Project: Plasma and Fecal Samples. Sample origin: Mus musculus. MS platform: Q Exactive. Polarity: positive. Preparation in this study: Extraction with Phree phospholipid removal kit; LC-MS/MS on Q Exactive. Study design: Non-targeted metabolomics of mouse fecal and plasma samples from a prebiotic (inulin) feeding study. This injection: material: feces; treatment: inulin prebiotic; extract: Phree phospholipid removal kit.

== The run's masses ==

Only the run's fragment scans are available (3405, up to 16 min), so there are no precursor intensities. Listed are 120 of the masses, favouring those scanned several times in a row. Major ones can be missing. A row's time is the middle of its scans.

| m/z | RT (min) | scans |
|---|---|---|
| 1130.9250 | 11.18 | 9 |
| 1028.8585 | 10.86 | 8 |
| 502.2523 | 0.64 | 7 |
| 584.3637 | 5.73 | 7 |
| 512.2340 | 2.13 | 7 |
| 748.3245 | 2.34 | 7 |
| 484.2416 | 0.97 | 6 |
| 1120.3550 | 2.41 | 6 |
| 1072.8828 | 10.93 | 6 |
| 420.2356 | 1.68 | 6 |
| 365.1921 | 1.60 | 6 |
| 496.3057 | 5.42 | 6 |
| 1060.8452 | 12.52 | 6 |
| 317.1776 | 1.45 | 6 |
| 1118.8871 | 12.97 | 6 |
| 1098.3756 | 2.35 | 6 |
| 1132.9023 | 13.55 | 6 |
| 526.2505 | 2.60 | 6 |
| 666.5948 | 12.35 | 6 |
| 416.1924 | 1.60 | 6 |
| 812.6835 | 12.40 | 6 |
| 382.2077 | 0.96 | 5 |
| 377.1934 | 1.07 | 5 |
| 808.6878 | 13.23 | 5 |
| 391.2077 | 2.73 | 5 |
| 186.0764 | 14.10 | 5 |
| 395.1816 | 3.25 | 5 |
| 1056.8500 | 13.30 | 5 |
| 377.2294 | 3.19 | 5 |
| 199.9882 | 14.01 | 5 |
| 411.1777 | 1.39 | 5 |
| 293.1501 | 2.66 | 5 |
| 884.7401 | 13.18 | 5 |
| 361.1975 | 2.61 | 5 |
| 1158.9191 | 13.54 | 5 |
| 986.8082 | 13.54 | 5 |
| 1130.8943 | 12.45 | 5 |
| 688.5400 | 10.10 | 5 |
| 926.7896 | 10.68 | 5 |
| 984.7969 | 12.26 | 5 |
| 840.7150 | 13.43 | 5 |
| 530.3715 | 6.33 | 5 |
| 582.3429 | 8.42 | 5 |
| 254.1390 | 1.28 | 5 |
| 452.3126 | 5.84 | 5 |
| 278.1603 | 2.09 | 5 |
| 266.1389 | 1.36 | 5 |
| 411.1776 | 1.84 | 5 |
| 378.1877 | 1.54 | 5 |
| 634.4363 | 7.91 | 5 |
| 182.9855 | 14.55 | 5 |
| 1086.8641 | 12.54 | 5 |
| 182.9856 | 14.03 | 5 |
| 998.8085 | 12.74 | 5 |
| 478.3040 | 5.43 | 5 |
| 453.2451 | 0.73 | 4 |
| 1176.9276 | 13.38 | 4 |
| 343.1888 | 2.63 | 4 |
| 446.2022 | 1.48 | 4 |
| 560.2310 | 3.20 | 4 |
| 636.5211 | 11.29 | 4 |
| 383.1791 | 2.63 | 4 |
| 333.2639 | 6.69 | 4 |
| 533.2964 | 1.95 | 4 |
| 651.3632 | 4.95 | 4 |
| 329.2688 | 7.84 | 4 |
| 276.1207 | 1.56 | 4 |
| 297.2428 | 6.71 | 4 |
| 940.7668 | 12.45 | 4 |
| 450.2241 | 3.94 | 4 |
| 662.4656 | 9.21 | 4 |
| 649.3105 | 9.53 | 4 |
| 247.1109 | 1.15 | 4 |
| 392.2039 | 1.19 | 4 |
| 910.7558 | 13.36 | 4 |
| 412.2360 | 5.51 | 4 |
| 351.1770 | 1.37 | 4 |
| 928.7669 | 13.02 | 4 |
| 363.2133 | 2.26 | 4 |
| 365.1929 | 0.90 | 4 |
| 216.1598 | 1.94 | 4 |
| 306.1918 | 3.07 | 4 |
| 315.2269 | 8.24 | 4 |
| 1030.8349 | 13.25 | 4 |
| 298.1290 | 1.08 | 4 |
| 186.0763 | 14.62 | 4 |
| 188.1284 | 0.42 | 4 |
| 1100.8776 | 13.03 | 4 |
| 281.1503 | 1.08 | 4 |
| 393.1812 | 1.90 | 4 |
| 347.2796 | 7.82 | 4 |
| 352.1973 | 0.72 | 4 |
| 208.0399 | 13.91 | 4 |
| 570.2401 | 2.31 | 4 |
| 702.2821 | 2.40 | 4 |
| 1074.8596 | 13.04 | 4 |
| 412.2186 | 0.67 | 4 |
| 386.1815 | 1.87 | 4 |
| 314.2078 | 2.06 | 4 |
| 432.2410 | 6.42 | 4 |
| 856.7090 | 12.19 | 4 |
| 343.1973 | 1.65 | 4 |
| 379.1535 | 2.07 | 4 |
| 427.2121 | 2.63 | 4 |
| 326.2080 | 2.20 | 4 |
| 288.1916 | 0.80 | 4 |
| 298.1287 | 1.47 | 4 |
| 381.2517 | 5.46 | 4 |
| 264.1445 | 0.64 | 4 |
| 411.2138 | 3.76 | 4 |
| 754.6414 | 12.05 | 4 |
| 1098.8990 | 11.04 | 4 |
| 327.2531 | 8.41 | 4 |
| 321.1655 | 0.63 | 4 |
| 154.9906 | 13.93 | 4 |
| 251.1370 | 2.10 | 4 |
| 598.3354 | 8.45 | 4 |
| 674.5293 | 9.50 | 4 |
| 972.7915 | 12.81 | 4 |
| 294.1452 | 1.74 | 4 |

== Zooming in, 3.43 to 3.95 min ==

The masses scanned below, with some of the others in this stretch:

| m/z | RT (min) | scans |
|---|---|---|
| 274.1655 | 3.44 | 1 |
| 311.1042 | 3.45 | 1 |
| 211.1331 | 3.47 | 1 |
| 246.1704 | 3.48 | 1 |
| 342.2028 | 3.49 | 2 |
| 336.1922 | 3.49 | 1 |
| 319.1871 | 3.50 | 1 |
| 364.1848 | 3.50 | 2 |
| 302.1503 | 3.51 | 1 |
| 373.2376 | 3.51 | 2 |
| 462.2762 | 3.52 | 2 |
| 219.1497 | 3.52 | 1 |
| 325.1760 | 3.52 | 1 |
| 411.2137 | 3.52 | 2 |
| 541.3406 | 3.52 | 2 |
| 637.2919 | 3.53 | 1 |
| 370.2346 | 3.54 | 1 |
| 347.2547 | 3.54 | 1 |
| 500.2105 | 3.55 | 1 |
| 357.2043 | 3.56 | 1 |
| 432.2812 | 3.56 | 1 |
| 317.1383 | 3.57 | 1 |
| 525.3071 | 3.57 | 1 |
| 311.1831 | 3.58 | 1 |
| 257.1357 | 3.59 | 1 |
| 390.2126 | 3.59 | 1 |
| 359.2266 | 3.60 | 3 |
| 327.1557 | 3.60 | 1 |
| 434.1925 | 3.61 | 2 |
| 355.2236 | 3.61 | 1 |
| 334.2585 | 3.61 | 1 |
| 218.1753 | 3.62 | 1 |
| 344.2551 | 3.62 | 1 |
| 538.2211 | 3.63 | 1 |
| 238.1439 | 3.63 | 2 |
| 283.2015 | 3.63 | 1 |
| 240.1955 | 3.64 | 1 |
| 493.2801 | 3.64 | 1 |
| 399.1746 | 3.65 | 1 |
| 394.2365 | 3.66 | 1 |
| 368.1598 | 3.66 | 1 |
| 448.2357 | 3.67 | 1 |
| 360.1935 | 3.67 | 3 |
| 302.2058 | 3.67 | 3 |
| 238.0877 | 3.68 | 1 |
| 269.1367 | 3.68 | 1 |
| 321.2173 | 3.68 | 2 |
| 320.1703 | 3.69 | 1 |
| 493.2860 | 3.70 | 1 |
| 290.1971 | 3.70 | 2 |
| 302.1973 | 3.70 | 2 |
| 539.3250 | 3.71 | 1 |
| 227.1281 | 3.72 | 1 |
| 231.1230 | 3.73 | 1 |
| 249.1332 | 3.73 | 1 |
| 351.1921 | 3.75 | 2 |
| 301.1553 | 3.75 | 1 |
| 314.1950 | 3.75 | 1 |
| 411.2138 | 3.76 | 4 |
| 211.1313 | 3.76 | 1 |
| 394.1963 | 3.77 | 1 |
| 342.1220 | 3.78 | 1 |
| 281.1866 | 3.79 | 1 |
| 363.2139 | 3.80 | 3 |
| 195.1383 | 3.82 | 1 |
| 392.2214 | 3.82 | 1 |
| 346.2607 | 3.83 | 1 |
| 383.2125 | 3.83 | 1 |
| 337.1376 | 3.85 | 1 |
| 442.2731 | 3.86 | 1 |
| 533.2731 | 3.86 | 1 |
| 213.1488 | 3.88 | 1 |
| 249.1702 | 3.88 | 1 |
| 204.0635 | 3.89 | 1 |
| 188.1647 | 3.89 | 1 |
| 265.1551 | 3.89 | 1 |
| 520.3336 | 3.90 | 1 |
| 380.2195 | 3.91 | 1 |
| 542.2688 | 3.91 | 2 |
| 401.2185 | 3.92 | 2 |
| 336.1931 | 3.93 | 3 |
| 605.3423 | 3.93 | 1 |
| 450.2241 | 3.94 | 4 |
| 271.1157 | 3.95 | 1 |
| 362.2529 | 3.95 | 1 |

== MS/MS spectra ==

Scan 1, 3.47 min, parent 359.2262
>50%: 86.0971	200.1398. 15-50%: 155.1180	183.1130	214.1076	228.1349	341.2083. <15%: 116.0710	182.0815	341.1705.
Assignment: Low-mass fragments fit 116.0710 C5H10NO2+, 86.0971 C5H12N+. Possible markers: 86.0971 (leucine or isoleucine immonium).

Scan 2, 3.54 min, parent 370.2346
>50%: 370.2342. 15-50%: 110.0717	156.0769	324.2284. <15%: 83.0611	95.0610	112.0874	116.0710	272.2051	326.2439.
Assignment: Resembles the [M+H]+ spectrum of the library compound (CCCCCCCCCCCC(=O)NC(Cc1c[nH]cn1)C(=O)O, m/z 338.2438); the precursor differs by +O2. Formula C18H31N3O5, [M+H]+. The scaffold is a hypothesis.
Assigned peaks:
83.0611 C4H7N2+
95.0610 C5H7N2+
110.0717 C5H8N3+
112.0874 C5H10N3+
156.0769 C6H10N3O2+
324.2284 C17H30N3O3+ (CH2O2 lost)
370.2342 C18H32N3O5+ precursor

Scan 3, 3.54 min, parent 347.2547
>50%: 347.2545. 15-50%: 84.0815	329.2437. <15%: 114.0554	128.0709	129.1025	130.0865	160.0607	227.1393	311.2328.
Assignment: Tentative composition C17H35N2O5+. Confidence 0.67.
Assigned peaks:
84.0815 C5H10N+
114.0554 C5H8NO2+
128.0709 C6H10NO2+
129.1025 C6H13N2O+
130.0865 C6H12NO2+
160.0607 C6H10NO4+ (C11H25NO lost)
311.2328 C17H31N2O3+ (2 H2O lost)
329.2437 C17H33N2O4+ (H2O lost)
347.2545 C17H35N2O5+ precursor
Chance of each structure for C17H34N2O5 [M+H]+:
N(2)-acetyl-N(6)-(1,4-dihydroxynonan-3-yl)-lysine, CCCCCC(O)C(CCO)NCCCCC(NC(C)=O)C(=O)O 0.48
other 0.52

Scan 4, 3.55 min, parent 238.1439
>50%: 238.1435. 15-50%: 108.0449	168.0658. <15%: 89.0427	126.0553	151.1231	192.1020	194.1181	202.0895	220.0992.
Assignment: Ion formula C13H20NO3+; adduct and structure open. Confidence 0.95.
Assigned peaks:
108.0449 C6H6NO+ (C7H14O2 lost)
126.0553 C6H8NO2+ (C7H12O lost)
168.0658 C8H10NO3+ (C5H10 lost)
192.1020 C11H14NO2+ (C2H6O lost)
194.1181 C11H16NO2+ (C2H4O lost)
238.1435 C13H20NO3+ precursor

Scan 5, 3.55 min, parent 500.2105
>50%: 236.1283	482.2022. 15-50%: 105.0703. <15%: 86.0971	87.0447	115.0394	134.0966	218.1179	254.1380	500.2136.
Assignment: Losses from the precursor: H2O to 482.2022. Low-mass fragments fit 134.0966 C9H12N+, 115.0394 C5H7O3+, 105.0703 C8H9+, 87.0447 C4H7O2+, 86.0971 C5H12N+.

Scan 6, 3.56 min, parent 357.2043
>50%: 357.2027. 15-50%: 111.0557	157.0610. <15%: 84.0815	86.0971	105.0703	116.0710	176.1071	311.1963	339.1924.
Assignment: Low-mass fragments fit 157.0610 C6H9N2O3+, 116.0710 C5H10NO2+, 111.0557 C5H7N2O+, 105.0703 C8H9+, 86.0971 C5H12N+, 84.0815 C5H10N+.

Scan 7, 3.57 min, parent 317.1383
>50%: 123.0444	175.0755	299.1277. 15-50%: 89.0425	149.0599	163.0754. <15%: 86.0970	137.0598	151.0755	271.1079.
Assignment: Ion formula C18H21O5+; adduct and structure open. Confidence 1.00.
Assigned peaks:
123.0444 C7H7O2+ (C11H14O3 lost)
137.0598 C8H9O2+ (C10H12O3 lost)
149.0599 C9H9O2+ (C9H12O3 lost)
151.0755 C9H11O2+ (C9H10O3 lost)
163.0754 C10H11O2+ (C8H10O3 lost)
175.0755 C11H11O2+ (C7H10O3 lost)
299.1277 C18H19O4+ (H2O lost)

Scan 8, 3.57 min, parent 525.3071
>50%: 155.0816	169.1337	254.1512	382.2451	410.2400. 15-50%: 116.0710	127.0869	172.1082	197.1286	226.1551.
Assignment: Tentative composition C29H41N4O5+. This scan alone may not settle the call. Confidence 0.73.
Assigned peaks:
116.0710 C5H10NO2+
127.0869 C6H11N2O+
155.0816 C7H11N2O2+
169.1337 C9H17N2O+
172.1082 C7H14N3O2+
197.1286 C10H17N2O2+
226.1551 C11H20N3O2+
254.1512 C12H20N3O3+
Chance of each structure for C29H40N4O5 [M+H]+:
COc1cc(C=CC(=O)N(CCCNCCCCNCCCN)C(=O)C=Cc2ccc(O)cc2)ccc1O 0.22
other 0.78

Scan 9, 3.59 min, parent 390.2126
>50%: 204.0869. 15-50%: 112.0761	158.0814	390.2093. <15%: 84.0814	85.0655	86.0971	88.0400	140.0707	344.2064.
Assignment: C18H32NO8+; most likely C18H31NO8 as [M+H]+. No structure assigned. Confidence 0.86.
Assigned peaks:
84.0814 C5H10N+
85.0655 C5H9O+
86.0971 C5H12N+
88.0400 C3H6NO2+
112.0761 C6H10NO+
140.0707 C7H10NO2+
158.0814 C7H12NO3+
204.0869 C8H14NO5+ (C10H18O3 lost)
344.2064 C17H30NO6+ (CH2O2 lost)
390.2093 C18H32NO8+ precursor

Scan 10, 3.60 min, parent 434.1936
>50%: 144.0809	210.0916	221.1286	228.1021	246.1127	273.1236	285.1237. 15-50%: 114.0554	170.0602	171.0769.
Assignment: C21H28N3O7+; most likely C21H27N3O7 as [M+H]+. No structure assigned. Confidence 0.95.
Assigned peaks:
114.0554 C5H8NO2+
144.0809 C10H10N+
170.0602 C11H8NO+
171.0769 C7H11N2O3+
210.0916 C14H12NO+
221.1286 C12H17N2O2+
228.1021 C14H14NO2+
246.1127 C14H16NO3+ (C7H12N2O4 lost)
273.1236 C15H17N2O3+ (C6H11NO4 lost)
285.1237 C16H17N2O3+ (C5H11NO4 lost)

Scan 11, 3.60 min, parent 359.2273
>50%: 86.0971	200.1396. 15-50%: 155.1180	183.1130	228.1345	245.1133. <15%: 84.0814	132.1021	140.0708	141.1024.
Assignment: Low-mass fragments fit 140.0708 C7H10NO2+, 86.0971 C5H12N+, 84.0814 C5H10N+. Possible markers: 86.0971 (leucine or isoleucine immonium).

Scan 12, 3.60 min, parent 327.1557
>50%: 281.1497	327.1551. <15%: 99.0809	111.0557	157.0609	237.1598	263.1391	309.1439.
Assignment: C15H23N2O6+; most likely C15H22N2O6 as [M+H]+. No structure assigned. Confidence 0.72.
Assigned peaks:
99.0809 C6H11O+
111.0557 C5H7N2O+
157.0609 C6H9N2O3+ (C9H14O3 lost)
263.1391 C14H19N2O3+ (CH2O2 + H2O lost)
281.1497 C14H21N2O4+ (CH2O2 lost)
327.1551 C15H23N2O6+ precursor

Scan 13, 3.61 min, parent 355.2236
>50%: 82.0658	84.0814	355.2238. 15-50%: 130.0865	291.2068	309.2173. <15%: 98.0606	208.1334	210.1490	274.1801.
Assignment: Tentative composition C18H31N2O5+. Another ion of the same compound would help confirm this. Confidence 0.73.
Assigned peaks:
82.0658 C5H8N+
84.0814 C5H10N+
98.0606 C5H8NO+
130.0865 C6H12NO2+
208.1334 C12H18NO2+ (C6H13NO3 lost)
210.1490 C12H20NO2+ (C6H11NO3 lost)
274.1801 C17H24NO2+
291.2068 C17H27N2O2+ (CH2O2 + H2O lost)
309.2173 C17H29N2O3+ (CH2O2 lost)
355.2238 C18H31N2O5+ precursor

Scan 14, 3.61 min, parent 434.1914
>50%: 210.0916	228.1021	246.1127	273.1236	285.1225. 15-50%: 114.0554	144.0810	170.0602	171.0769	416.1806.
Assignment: C21H28N3O7+; most likely C21H27N3O7 as [M+H]+. No structure assigned. Confidence 0.95.
Assigned peaks:
114.0554 C5H8NO2+
144.0810 C10H10N+
170.0602 C11H8NO+
171.0769 C7H11N2O3+
210.0916 C14H12NO+
228.1021 C14H14NO2+
246.1127 C14H16NO3+ (C7H12N2O4 lost)
273.1236 C15H17N2O3+ (C6H11NO4 lost)
285.1225 C13H19NO6+•
416.1806 C21H26N3O6+ (H2O lost)

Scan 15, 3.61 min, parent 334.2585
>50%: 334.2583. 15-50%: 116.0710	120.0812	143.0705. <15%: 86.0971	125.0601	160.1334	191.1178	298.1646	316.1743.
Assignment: Low-mass fragments fit 125.0601 C7H9O2+, 120.0812 C8H10N+, 116.0710 C5H10NO2+, 86.0971 C5H12N+. Possible markers: 120.0812 (phenylalanine immonium), 86.0971 (leucine or isoleucine immonium). Tentative formulas, best first: C17H36NO5+ 0.31.

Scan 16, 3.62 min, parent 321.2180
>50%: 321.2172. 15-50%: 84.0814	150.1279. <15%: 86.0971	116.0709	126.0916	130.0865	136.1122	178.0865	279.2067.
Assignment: C18H29N2O3+; most likely C18H28N2O3 as [M+H]+. No structure assigned. Confidence 0.94. Class: Carboxylic acids and derivatives.
Assigned peaks:
84.0814 C5H10N+
86.0971 C5H12N+
116.0709 C5H10NO2+
126.0916 C7H12NO+ (C11H17NO2 lost)
130.0865 C6H12NO2+ (C12H17NO lost)
136.1122 C9H14N+ (C9H15NO3 lost)
150.1279 C10H16N+ (C8H13NO3 lost)
178.0865 C10H12NO2+ (C8H17NO lost)
279.2067 C16H27N2O2+ (C2H2O lost)
321.2172 C18H29N2O3+ precursor

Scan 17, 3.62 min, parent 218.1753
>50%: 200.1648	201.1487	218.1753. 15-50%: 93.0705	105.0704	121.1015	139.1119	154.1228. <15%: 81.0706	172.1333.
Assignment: Ion formula C11H24NO3+; adduct and structure open. Confidence 0.98.
Assigned peaks:
81.0706 C6H9+
93.0705 C7H9+
105.0704 C8H9+
121.1015 C9H13+
139.1119 C9H15O+
154.1228 C9H16NO+
172.1333 C9H18NO2+ (C2H6O lost)
200.1648 C11H22NO2+ (H2O lost)
201.1487 C11H21O3+ (NH3 lost)
218.1753 C11H24NO3+ precursor

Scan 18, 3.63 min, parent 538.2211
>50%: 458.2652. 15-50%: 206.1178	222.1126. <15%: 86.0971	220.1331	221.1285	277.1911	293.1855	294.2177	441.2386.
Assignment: C25H36N3O8S+; most likely C25H35N3O8S as [M+H]+. No structure assigned. Confidence 0.83.
Assigned peaks:
86.0971 C5H12N+
206.1178 C12H16NO2+
220.1331 C13H18NO2+
221.1285 C12H17N2O2+
222.1126 C12H16NO3+
277.1911 C16H25N2O2+
293.1855 C16H25N2O3+
294.2177 C16H28N3O2+
441.2386 C25H33N2O5+ (H3NO3S lost)
458.2652 C25H36N3O5+ (SO3 lost)

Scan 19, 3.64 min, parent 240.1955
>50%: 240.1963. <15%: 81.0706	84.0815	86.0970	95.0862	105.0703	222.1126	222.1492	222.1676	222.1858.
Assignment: Ion formula C14H26NO2+; adduct and structure open. Confidence 0.94.
Assigned peaks:
81.0706 C6H9+ (C8H17NO2 lost)
84.0815 C5H10N+ (C9H16O2 lost)
86.0970 C5H12N+ (C9H14O2 lost)
95.0862 C7H11+ (C7H15NO2 lost)
105.0703 C8H9+
222.1858 C14H24NO+ (H2O lost)
240.1963 C14H26NO2+ precursor

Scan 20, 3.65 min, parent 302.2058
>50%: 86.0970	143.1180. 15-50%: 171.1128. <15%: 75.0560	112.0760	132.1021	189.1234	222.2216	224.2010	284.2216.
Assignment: C14H28N3O4+; most likely C14H27N3O4 as [M+H]+. No structure assigned. Confidence 0.97.
Assigned peaks:
75.0560 C2H7N2O+
86.0970 C5H12N+
132.1021 C6H14NO2+ (C8H14N2O2 lost)
143.1180 C7H15N2O+ (C7H13NO3 lost)
171.1128 C8H15N2O2+ (C6H13NO2 lost)
Chance of each structure for C14H27N3O4 [M+H]+:
Gly-Ile-Ile, CCC(C)C(NC(=O)C(NC(=O)CN)C(C)CC)C(=O)O 0.17
Gly-Leu-Ile, CCC(C)C(NC(=O)C(CC(C)C)NC(=O)CN)C(=O)O 0.05
Gly-Ile-Leu, CCC(C)C(NC(=O)CN)C(=O)NC(CC(C)C)C(=O)O 0.04
other 0.74

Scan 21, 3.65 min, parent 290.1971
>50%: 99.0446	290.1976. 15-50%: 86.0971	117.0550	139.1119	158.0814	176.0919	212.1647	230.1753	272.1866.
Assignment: Ion formula C14H28NO5+; adduct and structure open. Confidence 0.95.
Assigned peaks:
86.0971 C5H12N+
99.0446 C5H7O2+ (C9H21NO3 lost)
117.0550 C5H9O3+ (C9H19NO2 lost)
139.1119 C9H15O+ (C5H13NO4 lost)
158.0814 C7H12NO3+ (C7H16O2 lost)
176.0919 C7H14NO4+ (C7H14O lost)
212.1647 C12H22NO2+ (C2H6O3 lost)
230.1753 C12H24NO3+ (C2H4O2 lost)
272.1866 C14H26NO4+ (H2O lost)
290.1976 C14H28NO5+ precursor

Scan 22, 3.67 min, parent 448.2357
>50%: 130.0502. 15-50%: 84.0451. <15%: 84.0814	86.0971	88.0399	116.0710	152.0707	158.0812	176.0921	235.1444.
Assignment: Low-mass fragments fit 130.0502 C5H8NO3+, 116.0710 C5H10NO2+, 88.0399 C3H6NO2+, 86.0971 C5H12N+, 84.0814 C5H10N+, 84.0451 C4H6NO+. Possible markers: 84.0451 (glutamate or glutamine fragment).

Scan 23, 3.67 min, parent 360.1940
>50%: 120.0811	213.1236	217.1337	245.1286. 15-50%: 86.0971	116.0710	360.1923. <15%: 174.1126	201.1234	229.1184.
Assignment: Likely Phe-Pro-Pro, NC(Cc1ccccc1)C(=O)N1CCCC1C(=O)N1CCCC1C(=O)O or a close isomer (C19H25N3O4, [M+H]+). Confidence 0.76. Class: Polypeptides.
Assigned peaks:
86.0971 C5H12N+
116.0710 C5H10NO2+
120.0811 C8H10N+
174.1126 C8H16NO3+ (C11H10N2O lost)
201.1234 C9H17N2O3+ (C10H9NO lost)
213.1236 C10H17N2O3+ (C9H9NO lost)
217.1337 C13H17N2O+ (C6H9NO3 lost)
229.1184 C10H17N2O4+ (C9H9N lost)
245.1286 C14H17N2O2+ (C5H9NO2 lost)
360.1923 C19H26N3O4+ precursor

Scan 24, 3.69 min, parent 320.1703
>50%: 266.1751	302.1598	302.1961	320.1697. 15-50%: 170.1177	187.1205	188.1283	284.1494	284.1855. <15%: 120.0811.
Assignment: Tentative composition C14H26NO7+.

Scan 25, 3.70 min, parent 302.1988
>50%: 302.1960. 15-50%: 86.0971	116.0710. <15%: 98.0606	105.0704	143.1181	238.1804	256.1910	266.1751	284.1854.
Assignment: Tentative composition C15H28NO5+. Confidence 0.78.
Assigned peaks:
86.0971 C5H12N+
98.0606 C5H8NO+
105.0704 C8H9+
116.0710 C5H10NO2+ (C10H18O3 lost)
238.1804 C14H24NO2+ (CH2O2 + H2O lost)
256.1910 C14H26NO3+ (CH2O2 lost)
266.1751 C15H24NO3+ (2 H2O lost)
284.1854 C15H26NO4+ (H2O lost)
302.1960 C15H28NO5+ precursor

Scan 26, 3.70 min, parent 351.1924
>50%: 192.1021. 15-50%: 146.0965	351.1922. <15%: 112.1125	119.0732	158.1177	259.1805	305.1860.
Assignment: C18H27N2O5+; most likely C18H26N2O5 as [M+H]+. No structure assigned. Confidence 0.98.
Assigned peaks:
112.1125 C7H14N+
146.0965 C10H12N+
158.1177 C8H16NO2+ (C10H11NO3 lost)
192.1021 C11H14NO2+ (C7H13NO3 lost)
305.1860 C17H25N2O3+ (CH2O2 lost)
351.1922 C18H27N2O5+ precursor
Chance of each structure for C18H26N2O5 [M+H]+:
CC(C)CC(NC(=O)C(C)NC(Cc1ccccc1)C(=O)O)C(=O)O (in silico) 0.07
CCC(C)C(NC(=O)C(C)NC(Cc1ccccc1)C(=O)O)C(=O)O (in silico) 0.06
other 0.87

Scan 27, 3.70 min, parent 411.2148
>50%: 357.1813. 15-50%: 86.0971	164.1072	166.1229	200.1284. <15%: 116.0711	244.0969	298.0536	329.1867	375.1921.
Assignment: C20H31N2O7+; most likely C20H30N2O7 as [M+H]+. No structure assigned. Confidence 0.87. Class: Carboxylic acids and derivatives. This scan alone may not settle the call.
Assigned peaks:
86.0971 C5H12N+
116.0711 C5H10NO2+
164.1072 C10H14NO+
166.1229 C10H16NO+
200.1284 C10H18NO3+
329.1867 C19H25N2O3+
357.1813 C20H25N2O4+ (3 H2O lost)
375.1921 C20H27N2O5+ (2 H2O lost)

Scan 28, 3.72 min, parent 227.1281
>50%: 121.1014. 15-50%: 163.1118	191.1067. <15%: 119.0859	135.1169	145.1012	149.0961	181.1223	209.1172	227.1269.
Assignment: Ion formula C12H19O4+; adduct and structure open. Confidence 1.00.
Assigned peaks:
119.0859 C9H11+ (C3H8O4 lost)
121.1014 C9H13+ (C3H6O4 lost)
135.1169 C10H15+ (C2H4O4 lost)
145.1012 C11H13+
149.0961 C10H13O+ (C2H6O3 lost)
163.1118 C11H15O+ (CH2O2 + H2O lost)
181.1223 C11H17O2+ (CH2O2 lost)
191.1067 C12H15O2+ (2 H2O lost)
209.1172 C12H17O3+ (H2O lost)
227.1269 C12H19O4+ precursor

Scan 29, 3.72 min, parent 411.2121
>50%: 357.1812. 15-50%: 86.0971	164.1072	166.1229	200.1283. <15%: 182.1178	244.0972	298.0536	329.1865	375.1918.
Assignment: C20H31N2O7+; most likely C20H30N2O7 as [M+H]+. No structure assigned. Confidence 0.95.
Assigned peaks:
86.0971 C5H12N+
164.1072 C10H14NO+
166.1229 C10H16NO+
182.1178 C10H16NO2+
200.1283 C10H18NO3+
329.1865 C19H25N2O3+
357.1812 C20H25N2O4+ (3 H2O lost)
375.1918 C20H27N2O5+ (2 H2O lost)

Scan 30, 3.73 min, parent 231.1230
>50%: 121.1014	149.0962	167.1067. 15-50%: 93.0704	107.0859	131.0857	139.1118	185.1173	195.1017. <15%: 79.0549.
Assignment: C11H19O5+; most likely C11H18O5 as [M+H]+. No structure assigned. Confidence 0.74.
Assigned peaks:
79.0549 C6H7+ (C5H12O5 lost)
93.0704 C7H9+ (C4H10O5 lost)
107.0859 C8H11+ (C3H8O5 lost)
121.1014 C9H13+ (C2H6O5 lost)
131.0857 C10H11+
139.1118 C9H15O+ (C2H4O4 lost)
149.0962 C10H13O+
167.1067 C10H15O2+ (CH2O2 + H2O lost)
185.1173 C10H17O3+ (CH2O2 lost)
195.1017 C11H15O3+ (2 H2O lost)

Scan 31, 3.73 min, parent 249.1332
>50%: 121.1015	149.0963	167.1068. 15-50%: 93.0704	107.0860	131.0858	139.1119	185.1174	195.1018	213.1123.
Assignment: C11H21O6+; most likely C11H20O6 as [M+H]+. No structure assigned. Confidence 0.80.
Assigned peaks:
93.0704 C7H9+
107.0860 C8H11+
121.1015 C9H13+
131.0858 C10H11+
139.1119 C9H15O+ (C2H6O5 lost)
149.0963 C10H13O+
167.1068 C10H15O2+
185.1174 C10H17O3+ (CH2O2 + H2O lost)
195.1018 C11H15O3+ (3 H2O lost)
213.1123 C11H17O4+ (2 H2O lost)
Chance of each structure for C11H20O6 [M+H]+:
2,3-dihydroxyundecanedioic acid, O=C(O)CCCCCCCC(O)C(O)C(=O)O 0.42
other 0.58

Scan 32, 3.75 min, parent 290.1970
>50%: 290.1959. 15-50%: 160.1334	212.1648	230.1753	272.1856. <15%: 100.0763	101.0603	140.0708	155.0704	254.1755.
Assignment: C14H28NO5+; most likely C14H27NO5 as [M+H]+. No structure assigned. Confidence 0.89.
Assigned peaks:
100.0763 C5H10NO+ (C9H18O4 lost)
101.0603 C5H9O2+ (C9H19NO3 lost)
140.0708 C7H10NO2+
155.0704 C8H11O3+
160.1334 C8H18NO2+ (C6H10O3 lost)
212.1648 C12H22NO2+ (C2H6O3 lost)
230.1753 C12H24NO3+ (C2H4O2 lost)
254.1755 C14H24NO3+ (2 H2O lost)
272.1856 C14H26NO4+ (H2O lost)
290.1959 C14H28NO5+ precursor

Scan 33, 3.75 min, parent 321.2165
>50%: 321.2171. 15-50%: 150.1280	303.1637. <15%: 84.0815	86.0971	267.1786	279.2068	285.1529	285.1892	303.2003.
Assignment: Tentative composition C18H29N2O3+. This scan alone may not settle the call.

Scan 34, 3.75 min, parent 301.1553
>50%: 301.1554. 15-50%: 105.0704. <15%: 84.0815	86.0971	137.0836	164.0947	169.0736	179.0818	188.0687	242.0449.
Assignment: C17H21N2O3+; most likely C17H20N2O3 as [M+H]+. No structure assigned. Confidence 0.80.
Assigned peaks:
84.0815 C5H10N+
86.0971 C5H12N+
105.0704 C8H9+ (C9H12N2O3 lost)
137.0836 C8H11NO+•
164.0947 C9H12N2O+•
169.0736 C8H11NO3+•
179.0818 C9H11N2O2+ (C8H10O lost)
301.1554 C17H21N2O3+ precursor

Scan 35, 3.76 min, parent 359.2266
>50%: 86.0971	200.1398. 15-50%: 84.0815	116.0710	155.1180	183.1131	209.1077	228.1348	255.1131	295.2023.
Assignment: Low-mass fragments fit 116.0710 C5H10NO2+, 86.0971 C5H12N+, 84.0815 C5H10N+. Possible markers: 86.0971 (leucine or isoleucine immonium), 84.0815 (lysine or pipecolate immonium).

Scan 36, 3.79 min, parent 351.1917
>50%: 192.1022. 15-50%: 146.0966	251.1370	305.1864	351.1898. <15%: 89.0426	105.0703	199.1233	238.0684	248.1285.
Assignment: C18H27N2O5+; most likely C18H26N2O5 as [M+H]+. No structure assigned. Confidence 0.93.
Assigned peaks:
105.0703 C8H9+
146.0966 C10H12N+
192.1022 C11H14NO2+ (C7H13NO3 lost)
199.1233 C13H15N2+ (C5H12O5 lost)
248.1285 C14H18NO3+ (C4H9NO2 lost)
305.1864 C17H25N2O3+ (CH2O2 lost)
351.1898 C18H27N2O5+ precursor
Chance of each structure for C18H26N2O5 [M+H]+:
CC(C)CC(NC(=O)C(C)NC(Cc1ccccc1)C(=O)O)C(=O)O (in silico) 0.07
CCC(C)C(NC(=O)C(C)NC(Cc1ccccc1)C(=O)O)C(=O)O (in silico) 0.06
other 0.87

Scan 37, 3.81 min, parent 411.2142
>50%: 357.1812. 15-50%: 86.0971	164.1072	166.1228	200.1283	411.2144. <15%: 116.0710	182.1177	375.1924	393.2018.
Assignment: C20H31N2O7+; most likely C20H30N2O7 as [M+H]+. No structure assigned. Confidence 0.95.
Assigned peaks:
86.0971 C5H12N+
116.0710 C5H10NO2+
164.1072 C10H14NO+
166.1228 C10H16NO+
182.1177 C10H16NO2+
200.1283 C10H18NO3+
357.1812 C20H25N2O4+ (3 H2O lost)
375.1924 C20H27N2O5+ (2 H2O lost)
393.2018 C20H29N2O6+ (H2O lost)
411.2144 C20H31N2O7+ precursor

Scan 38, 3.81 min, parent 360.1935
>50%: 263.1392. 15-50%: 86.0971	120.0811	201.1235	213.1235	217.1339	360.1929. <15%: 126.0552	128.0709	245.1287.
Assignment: Likely Pro-Pro-Phe, O=C(O)C(Cc1ccccc1)NC(=O)C1CCCN1C(=O)C1CCCN1 or a close isomer (C19H25N3O4, [M+H]+). Confidence 0.75. Class: Polypeptides.
Assigned peaks:
86.0971 C5H12N+
120.0811 C8H10N+
126.0552 C6H8NO2+
128.0709 C6H10NO2+
201.1235 C9H17N2O3+ (C10H9NO lost)
213.1235 C10H17N2O3+ (C9H9NO lost)
217.1339 C13H17N2O+ (C6H9NO3 lost)
245.1287 C14H17N2O2+ (C5H9NO2 lost)
263.1392 C14H19N2O3+ (C5H7NO lost)
360.1929 C19H26N3O4+ precursor

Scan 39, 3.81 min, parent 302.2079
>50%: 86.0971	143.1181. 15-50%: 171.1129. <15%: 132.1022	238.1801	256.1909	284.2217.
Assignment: C14H28N3O4+; most likely C14H27N3O4 as [M+H]+. No structure assigned. Confidence 0.97.
Assigned peaks:
86.0971 C5H12N+
132.1022 C6H14NO2+ (C8H14N2O2 lost)
143.1181 C7H15N2O+ (C7H13NO3 lost)
171.1129 C8H15N2O2+ (C6H13NO2 lost)
Chance of each structure for C14H27N3O4 [M+H]+:
Gly-Ile-Ile, CCC(C)C(NC(=O)C(NC(=O)CN)C(C)CC)C(=O)O 0.17
Gly-Leu-Ile, CCC(C)C(NC(=O)C(CC(C)C)NC(=O)CN)C(=O)O 0.05
Gly-Ile-Leu, CCC(C)C(NC(=O)CN)C(=O)NC(CC(C)C)C(=O)O 0.04
other 0.74

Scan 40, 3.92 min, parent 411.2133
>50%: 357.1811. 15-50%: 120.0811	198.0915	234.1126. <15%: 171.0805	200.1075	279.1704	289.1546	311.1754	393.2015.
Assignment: C20H31N2O7+; most likely C20H30N2O7 as [M+H]+. No structure assigned. This scan alone may not settle the call. Confidence 0.74.
Assigned peaks:
120.0811 C8H10N+
171.0805 C12H11O+
198.0915 C13H12NO+
200.1075 C13H14NO+
234.1126 C13H16NO3+ (C7H15NO4 lost)
279.1704 C15H23N2O3+ (C5H8O4 lost)
289.1546 C16H21N2O3+ (C4H10O4 lost)
311.1754 C19H23N2O2+
357.1811 C20H25N2O4+ (3 H2O lost)
393.2015 C20H29N2O6+ (H2O lost)

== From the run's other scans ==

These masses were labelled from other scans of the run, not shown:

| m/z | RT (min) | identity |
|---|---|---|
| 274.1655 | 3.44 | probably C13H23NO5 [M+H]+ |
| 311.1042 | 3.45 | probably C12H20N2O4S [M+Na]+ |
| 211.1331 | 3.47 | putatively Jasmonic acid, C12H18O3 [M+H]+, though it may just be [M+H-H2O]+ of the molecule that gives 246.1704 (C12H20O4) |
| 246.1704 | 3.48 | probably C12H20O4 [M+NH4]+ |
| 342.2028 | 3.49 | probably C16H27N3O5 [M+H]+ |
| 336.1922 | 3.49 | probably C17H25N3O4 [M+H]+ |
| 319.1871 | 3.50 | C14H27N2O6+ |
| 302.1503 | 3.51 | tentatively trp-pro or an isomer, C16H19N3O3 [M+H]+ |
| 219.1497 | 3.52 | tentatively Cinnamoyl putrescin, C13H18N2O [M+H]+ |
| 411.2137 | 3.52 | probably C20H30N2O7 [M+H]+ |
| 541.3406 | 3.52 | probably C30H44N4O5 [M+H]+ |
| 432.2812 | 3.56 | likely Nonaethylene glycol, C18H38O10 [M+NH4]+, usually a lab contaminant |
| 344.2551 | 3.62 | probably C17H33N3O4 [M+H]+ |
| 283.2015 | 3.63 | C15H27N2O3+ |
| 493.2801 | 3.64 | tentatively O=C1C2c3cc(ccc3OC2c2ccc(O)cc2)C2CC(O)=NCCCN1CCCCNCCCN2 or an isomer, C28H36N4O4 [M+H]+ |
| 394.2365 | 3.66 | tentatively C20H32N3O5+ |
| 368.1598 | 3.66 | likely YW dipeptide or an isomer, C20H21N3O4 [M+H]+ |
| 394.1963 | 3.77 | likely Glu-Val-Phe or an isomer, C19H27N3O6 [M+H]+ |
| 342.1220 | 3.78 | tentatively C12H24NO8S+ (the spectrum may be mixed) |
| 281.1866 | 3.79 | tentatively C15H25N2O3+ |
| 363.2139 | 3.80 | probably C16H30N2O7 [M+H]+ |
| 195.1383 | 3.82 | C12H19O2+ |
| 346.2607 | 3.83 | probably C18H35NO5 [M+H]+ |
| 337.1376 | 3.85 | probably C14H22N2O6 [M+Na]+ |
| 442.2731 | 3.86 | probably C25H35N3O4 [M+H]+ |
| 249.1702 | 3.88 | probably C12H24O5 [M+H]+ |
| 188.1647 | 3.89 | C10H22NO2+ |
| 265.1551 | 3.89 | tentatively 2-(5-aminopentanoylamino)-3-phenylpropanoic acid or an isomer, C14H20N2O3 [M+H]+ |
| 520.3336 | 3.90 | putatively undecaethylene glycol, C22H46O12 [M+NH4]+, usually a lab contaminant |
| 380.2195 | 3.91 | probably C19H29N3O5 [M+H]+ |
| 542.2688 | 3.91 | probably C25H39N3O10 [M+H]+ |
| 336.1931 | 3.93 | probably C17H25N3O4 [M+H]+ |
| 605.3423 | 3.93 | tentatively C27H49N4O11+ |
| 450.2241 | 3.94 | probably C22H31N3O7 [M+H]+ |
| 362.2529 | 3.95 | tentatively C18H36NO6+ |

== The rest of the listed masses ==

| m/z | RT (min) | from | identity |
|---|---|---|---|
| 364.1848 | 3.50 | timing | probably [M+Na]+ of the molecule that gives 342.2028 (C16H27N3O5) |
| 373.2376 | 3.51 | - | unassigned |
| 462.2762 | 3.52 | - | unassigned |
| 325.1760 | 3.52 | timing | probably [M+H-NH3]+ of the molecule that gives 342.2028 (C16H27N3O5) |
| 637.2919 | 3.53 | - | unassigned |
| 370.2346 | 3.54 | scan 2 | probably C18H31N3O5 [M+H]+ |
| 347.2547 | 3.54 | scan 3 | tentatively C17H35N2O5+ |
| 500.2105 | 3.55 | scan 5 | unassigned |
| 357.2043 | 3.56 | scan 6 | unassigned |
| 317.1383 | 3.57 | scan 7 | C18H21O5+ |
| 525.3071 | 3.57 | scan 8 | tentatively C29H41N4O5+ |
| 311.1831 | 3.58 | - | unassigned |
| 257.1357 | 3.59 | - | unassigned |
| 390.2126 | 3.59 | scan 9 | probably C18H31NO8 [M+H]+ |
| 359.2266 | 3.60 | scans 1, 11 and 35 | unassigned |
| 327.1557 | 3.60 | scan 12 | probably C15H22N2O6 [M+H]+ |
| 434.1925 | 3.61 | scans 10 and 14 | probably C21H27N3O7 [M+H]+ |
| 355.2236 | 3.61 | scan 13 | tentatively C18H31N2O5+ |
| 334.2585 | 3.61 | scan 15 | unassigned |
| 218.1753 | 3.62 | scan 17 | C11H24NO3+ |
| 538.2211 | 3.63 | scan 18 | probably C25H35N3O8S [M+H]+ |
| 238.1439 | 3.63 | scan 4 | C13H20NO3+ |
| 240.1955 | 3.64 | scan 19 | C14H26NO2+ |
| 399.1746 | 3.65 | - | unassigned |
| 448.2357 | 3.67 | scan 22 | unassigned |
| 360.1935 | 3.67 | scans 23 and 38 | likely Phe-Pro-Pro or an isomer, C19H25N3O4 [M+H]+ |
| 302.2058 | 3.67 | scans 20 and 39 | probably C14H27N3O4 [M+H]+ |
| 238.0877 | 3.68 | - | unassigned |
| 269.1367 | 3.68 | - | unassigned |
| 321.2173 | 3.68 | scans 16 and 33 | probably C18H28N2O3 [M+H]+ |
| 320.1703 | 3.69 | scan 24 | tentatively C14H26NO7+ |
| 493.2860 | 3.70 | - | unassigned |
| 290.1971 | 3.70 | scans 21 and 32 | probably C14H27NO5 [M+H]+ |
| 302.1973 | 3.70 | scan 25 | tentatively C15H28NO5+ |
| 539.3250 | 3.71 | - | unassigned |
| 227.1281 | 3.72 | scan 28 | C12H19O4+ |
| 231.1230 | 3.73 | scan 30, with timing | probably [M+H-H2O]+ of the molecule that gives 249.1332 (C11H20O6) |
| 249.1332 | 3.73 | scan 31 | probably C11H20O6 [M+H]+ |
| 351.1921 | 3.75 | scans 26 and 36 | probably C18H26N2O5 [M+H]+ |
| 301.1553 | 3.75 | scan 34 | probably C17H20N2O3 [M+H]+ |
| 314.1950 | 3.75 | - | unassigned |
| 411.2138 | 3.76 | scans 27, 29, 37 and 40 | probably C20H30N2O7 [M+H]+ |
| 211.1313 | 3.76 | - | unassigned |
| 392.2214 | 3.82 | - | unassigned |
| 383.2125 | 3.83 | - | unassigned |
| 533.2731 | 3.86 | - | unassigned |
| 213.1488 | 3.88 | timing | probably [M+H-2H2O]+ of the molecule that gives 249.1702 (C12H24O5) |
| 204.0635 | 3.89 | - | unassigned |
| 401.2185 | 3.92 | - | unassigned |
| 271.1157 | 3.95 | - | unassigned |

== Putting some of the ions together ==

- At 3.49 min, 3 masses probably come from one molecule, C16H27N3O5: 342.2028 [M+H]+, 364.1848 [M+Na]+ and 325.1760 [M+H-NH3]+.
- At 3.73 min, 2 masses probably come from one molecule, C11H20O6: 249.1332 [M+H]+ and 231.1230 [M+H-H2O]+.
- At 3.88 min, 2 masses probably come from one molecule, C12H24O5: 249.1702 [M+H]+ and 213.1488 [M+H-2H2O]+.